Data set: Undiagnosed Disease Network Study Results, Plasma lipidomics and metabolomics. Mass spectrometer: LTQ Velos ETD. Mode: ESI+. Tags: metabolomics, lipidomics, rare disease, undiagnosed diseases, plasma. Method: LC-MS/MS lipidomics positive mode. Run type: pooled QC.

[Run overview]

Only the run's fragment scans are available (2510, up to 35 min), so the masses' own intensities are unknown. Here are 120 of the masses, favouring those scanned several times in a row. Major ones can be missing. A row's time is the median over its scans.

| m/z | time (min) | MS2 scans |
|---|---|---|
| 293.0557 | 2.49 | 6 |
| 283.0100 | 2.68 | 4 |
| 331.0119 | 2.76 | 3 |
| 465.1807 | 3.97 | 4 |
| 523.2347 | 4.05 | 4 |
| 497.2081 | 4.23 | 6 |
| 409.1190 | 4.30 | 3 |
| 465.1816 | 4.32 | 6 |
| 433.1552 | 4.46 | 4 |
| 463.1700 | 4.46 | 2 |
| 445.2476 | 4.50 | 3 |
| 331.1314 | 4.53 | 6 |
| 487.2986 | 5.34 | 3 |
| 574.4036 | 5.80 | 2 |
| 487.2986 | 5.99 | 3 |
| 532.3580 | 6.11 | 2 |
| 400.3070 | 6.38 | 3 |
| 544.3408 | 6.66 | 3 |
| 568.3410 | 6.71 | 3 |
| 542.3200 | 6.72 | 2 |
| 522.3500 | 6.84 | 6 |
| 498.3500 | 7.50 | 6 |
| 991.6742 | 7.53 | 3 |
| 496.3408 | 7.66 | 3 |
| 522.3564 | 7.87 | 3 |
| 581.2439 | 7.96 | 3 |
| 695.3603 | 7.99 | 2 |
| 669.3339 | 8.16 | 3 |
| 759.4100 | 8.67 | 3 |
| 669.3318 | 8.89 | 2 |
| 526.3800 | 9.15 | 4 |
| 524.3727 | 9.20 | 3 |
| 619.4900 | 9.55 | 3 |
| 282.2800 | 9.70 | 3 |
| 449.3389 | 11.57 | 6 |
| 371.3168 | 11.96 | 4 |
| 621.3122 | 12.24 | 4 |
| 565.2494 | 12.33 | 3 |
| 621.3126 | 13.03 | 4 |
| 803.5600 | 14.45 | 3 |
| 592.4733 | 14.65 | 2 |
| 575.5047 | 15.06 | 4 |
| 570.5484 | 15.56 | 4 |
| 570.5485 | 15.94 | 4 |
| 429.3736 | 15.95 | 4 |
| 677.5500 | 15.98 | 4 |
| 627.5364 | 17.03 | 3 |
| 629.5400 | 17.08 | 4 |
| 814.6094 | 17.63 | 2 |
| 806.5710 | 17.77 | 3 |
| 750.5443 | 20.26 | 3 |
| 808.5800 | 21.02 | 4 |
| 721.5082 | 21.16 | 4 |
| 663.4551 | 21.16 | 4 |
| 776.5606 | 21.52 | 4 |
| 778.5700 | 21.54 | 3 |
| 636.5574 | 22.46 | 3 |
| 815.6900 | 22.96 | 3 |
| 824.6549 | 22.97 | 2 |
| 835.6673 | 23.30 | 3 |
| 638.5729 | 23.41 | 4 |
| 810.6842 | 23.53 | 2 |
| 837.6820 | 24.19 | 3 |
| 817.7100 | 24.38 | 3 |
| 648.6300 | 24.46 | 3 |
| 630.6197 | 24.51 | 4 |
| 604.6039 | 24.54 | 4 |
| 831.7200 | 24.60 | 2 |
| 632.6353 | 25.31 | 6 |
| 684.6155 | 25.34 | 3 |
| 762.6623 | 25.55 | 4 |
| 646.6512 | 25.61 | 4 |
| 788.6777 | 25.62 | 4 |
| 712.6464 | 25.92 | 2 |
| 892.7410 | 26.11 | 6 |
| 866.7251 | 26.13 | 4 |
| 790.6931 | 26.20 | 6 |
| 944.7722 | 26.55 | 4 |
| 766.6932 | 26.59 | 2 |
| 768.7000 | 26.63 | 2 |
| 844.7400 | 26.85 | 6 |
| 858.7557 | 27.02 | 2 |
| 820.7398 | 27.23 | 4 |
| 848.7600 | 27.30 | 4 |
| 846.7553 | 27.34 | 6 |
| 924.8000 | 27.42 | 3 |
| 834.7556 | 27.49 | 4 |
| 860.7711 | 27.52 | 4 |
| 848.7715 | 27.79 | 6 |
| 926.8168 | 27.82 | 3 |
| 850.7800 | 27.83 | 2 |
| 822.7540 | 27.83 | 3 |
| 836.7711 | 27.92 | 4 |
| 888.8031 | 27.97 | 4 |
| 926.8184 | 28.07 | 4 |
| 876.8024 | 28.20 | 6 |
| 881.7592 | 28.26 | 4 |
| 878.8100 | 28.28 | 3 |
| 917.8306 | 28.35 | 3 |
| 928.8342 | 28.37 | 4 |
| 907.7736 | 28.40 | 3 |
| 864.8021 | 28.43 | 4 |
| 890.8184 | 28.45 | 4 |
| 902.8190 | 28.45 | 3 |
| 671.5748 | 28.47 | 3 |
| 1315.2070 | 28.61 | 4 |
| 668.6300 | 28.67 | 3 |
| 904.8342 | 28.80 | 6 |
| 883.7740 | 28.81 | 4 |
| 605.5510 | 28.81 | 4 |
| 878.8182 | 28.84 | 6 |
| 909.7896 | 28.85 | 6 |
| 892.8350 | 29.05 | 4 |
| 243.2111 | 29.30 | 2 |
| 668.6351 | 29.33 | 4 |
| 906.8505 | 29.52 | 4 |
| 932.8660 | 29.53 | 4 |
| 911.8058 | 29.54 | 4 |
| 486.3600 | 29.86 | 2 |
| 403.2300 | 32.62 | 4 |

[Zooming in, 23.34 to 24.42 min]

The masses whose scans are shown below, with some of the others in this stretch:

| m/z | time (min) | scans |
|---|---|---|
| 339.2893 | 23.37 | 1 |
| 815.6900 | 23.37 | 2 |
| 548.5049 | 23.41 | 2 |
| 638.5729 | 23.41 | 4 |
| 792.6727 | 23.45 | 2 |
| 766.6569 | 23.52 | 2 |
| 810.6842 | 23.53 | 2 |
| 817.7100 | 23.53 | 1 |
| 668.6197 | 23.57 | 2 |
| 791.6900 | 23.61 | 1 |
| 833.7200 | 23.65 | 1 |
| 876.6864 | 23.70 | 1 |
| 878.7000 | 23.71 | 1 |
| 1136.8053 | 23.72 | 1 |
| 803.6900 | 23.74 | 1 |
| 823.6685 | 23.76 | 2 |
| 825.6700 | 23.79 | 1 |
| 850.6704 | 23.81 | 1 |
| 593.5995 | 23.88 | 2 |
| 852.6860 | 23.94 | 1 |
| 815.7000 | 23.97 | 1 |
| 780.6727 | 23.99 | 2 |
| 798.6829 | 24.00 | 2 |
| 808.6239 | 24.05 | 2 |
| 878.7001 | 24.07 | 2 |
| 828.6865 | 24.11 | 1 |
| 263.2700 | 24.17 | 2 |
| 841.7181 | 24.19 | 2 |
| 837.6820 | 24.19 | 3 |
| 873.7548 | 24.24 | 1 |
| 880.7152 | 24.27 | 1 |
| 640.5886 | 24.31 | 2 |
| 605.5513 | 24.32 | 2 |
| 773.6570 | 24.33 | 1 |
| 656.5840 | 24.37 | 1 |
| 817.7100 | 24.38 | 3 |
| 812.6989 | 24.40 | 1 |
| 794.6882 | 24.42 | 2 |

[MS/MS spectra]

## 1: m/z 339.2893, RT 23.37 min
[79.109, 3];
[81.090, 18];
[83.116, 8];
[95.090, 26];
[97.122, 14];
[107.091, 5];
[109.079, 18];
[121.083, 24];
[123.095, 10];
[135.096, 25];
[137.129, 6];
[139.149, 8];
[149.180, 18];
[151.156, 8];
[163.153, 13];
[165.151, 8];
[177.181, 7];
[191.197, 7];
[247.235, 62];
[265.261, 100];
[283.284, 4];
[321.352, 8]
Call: Best ion formula, uncertain: C21H39O3+. This scan alone may not settle the call. Much of the strong signal is not assigned to this ion.

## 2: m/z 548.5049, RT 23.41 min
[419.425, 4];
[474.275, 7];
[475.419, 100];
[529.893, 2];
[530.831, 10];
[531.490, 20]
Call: The ion is C35H66NO3+. This scan alone may not settle the call.

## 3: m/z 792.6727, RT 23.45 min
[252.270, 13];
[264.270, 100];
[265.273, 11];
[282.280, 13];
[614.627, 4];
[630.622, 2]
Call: Probably HexCer 42:2;O2, C48H91NO8, as [M+H-H2O]+. Estimated probability 0.81.

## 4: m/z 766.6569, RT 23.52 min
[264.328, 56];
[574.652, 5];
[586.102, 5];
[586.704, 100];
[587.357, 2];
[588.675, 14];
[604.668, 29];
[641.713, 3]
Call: The ion is C46H88NO7+. This scan alone may not settle the call. Much of the strong signal is not assigned to this ion.

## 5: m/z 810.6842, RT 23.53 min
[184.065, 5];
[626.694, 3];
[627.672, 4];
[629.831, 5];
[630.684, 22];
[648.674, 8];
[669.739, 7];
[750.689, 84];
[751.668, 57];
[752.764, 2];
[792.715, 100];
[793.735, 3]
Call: The ion is C48H92NO8+. This scan alone may not settle the call.

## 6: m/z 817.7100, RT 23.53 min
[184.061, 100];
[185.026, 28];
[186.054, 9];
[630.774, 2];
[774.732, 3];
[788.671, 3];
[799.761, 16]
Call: Best ion formula, uncertain: C47H96N2O6P+. The selected precursor is its M+2 isotope peak.

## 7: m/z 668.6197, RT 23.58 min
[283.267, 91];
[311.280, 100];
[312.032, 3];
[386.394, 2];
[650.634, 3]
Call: Best ion formula, uncertain: C41H82NO5+. This scan alone may not settle the call.

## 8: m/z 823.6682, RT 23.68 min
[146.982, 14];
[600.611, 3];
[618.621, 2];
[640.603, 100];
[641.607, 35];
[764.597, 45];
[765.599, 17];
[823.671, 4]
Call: Neutral losses: C3H9N to 764.597. C46H93N2NaO6P+; most likely C46H93N2O6P as [M+Na]+. No structure assigned. Estimated probability 0.90. Likely class: Sphingolipids.

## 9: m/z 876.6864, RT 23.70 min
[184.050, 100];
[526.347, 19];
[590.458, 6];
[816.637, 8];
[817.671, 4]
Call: Best ion formula, uncertain: C52H95NO7P+. This scan alone may not settle the call. Estimated probability 0.75.

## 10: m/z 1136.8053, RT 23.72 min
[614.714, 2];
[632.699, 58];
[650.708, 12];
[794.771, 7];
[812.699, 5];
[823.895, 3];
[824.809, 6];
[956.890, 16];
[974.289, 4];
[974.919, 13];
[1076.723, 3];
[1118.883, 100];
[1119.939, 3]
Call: Best ion formula, uncertain: C60H114NO18+. This scan alone may not settle the call. Much of the strong signal is not assigned to this ion.

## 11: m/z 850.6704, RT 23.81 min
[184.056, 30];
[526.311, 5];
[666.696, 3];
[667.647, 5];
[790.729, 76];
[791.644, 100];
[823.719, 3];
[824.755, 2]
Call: Best ion formula, uncertain: C50H93NO7P+. This scan alone may not settle the call. Much of the strong signal is not assigned to this ion.

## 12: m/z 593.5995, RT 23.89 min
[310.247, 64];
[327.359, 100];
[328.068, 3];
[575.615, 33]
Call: Best ion formula, uncertain: C38H77N2O2+. This scan alone may not settle the call. Much of the strong signal is not assigned to this ion.

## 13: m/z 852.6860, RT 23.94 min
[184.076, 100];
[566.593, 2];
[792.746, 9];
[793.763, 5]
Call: Probably PC O-42:4, C50H94NO7P, as [M+H]+. Estimated probability 0.82.

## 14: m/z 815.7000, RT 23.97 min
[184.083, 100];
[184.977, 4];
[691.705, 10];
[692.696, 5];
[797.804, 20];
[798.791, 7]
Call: Best ion formula, uncertain: C47H96N2O6P+.

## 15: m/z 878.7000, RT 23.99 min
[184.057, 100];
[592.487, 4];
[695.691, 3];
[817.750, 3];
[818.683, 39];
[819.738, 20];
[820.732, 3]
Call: Best ion formula, uncertain: C52H97NO7P+. This scan alone may not settle the call.

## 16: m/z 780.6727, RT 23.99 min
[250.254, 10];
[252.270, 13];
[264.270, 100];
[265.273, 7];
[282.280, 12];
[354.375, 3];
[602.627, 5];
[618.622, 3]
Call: The ion is C47H90NO7+. Estimated probability 1.00.

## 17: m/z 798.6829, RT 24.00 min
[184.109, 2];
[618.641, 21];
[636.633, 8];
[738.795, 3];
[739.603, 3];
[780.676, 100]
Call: Neutral losses: H2O to 780.676. Probably HexCer 41:1;O2, C47H91NO8, as [M+H]+. Estimated probability 0.78.

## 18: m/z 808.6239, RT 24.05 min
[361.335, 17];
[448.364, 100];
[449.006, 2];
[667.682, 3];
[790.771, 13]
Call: The ion is C47H87NO7P+. This scan alone may not settle the call.

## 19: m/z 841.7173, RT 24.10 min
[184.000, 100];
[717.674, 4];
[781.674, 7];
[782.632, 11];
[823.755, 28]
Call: Best ion formula, uncertain: C49H98N2O6P+. This scan alone may not settle the call.

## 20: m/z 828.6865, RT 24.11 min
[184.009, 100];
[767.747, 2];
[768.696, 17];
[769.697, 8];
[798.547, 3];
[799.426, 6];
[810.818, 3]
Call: The ion is C48H95NO7P+. This scan alone may not settle the call. Estimated probability 0.93.

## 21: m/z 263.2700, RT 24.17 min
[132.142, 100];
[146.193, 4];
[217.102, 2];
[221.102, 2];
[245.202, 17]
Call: Best ion formula, uncertain: C14H35N2O2+. This scan alone may not settle the call. Much of the strong signal is not assigned to this ion.

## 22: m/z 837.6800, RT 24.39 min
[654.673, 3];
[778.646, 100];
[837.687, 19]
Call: Tentatively the lipid SM 42:1;O2 (C47H95N2O6P, [M+Na]+). This scan alone may not settle the call. Estimated probability 0.65.

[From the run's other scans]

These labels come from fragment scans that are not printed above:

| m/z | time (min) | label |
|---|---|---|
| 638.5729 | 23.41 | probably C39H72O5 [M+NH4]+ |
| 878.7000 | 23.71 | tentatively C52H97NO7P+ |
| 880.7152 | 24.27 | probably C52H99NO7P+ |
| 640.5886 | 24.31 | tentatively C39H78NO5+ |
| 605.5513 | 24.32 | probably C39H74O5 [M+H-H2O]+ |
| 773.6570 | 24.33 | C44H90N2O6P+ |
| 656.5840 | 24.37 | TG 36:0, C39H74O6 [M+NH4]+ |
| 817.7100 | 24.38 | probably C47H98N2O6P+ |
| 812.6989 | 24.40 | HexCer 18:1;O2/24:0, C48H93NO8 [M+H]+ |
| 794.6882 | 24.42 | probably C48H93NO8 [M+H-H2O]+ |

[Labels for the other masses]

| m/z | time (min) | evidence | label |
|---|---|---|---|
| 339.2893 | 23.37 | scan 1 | tentatively C21H39O3+ (the spectrum may be mixed) |
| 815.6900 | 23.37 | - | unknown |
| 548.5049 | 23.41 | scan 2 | probably C35H66NO3+ |
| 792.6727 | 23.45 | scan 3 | likely HexCer 42:2;O2, C48H91NO8 [M+H-H2O]+ |
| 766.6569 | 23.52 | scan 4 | probably C46H88NO7+ (the spectrum may be mixed) |
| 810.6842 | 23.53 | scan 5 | probably C48H92NO8+ |
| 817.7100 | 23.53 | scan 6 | perhaps an isotope peak of C47H96N2O6P+ |
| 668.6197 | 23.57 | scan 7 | tentatively C41H82NO5+ |
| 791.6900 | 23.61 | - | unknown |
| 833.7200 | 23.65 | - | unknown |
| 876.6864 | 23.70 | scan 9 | tentatively C52H95NO7P+ |
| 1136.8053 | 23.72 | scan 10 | tentatively C60H114NO18+ (the spectrum may be mixed) |
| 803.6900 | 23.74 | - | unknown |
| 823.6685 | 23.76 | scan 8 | probably C46H93N2O6P [M+Na]+ |
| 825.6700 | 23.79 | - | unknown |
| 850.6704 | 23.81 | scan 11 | tentatively C50H93NO7P+ (the spectrum may be mixed) |
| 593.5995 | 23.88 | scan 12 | tentatively C38H77N2O2+ (the spectrum may be mixed) |
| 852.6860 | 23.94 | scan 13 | likely PC O-42:4, C50H94NO7P [M+H]+ |
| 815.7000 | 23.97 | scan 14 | tentatively C47H96N2O6P+ |
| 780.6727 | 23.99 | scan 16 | C47H90NO7+ |
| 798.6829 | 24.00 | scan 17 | likely HexCer 41:1;O2, C47H91NO8 [M+H]+ |
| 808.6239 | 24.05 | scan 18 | probably C47H87NO7P+ |
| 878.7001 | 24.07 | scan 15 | tentatively C52H97NO7P+ |
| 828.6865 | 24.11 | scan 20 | probably C48H95NO7P+ |
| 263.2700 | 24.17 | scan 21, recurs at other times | tentatively C14H35N2O2+ (the spectrum may be mixed) (perhaps background, or a peak's tail) |
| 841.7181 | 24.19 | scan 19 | tentatively C49H98N2O6P+ |
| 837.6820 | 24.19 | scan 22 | tentatively SM 42:1;O2, C47H95N2O6P [M+Na]+ |
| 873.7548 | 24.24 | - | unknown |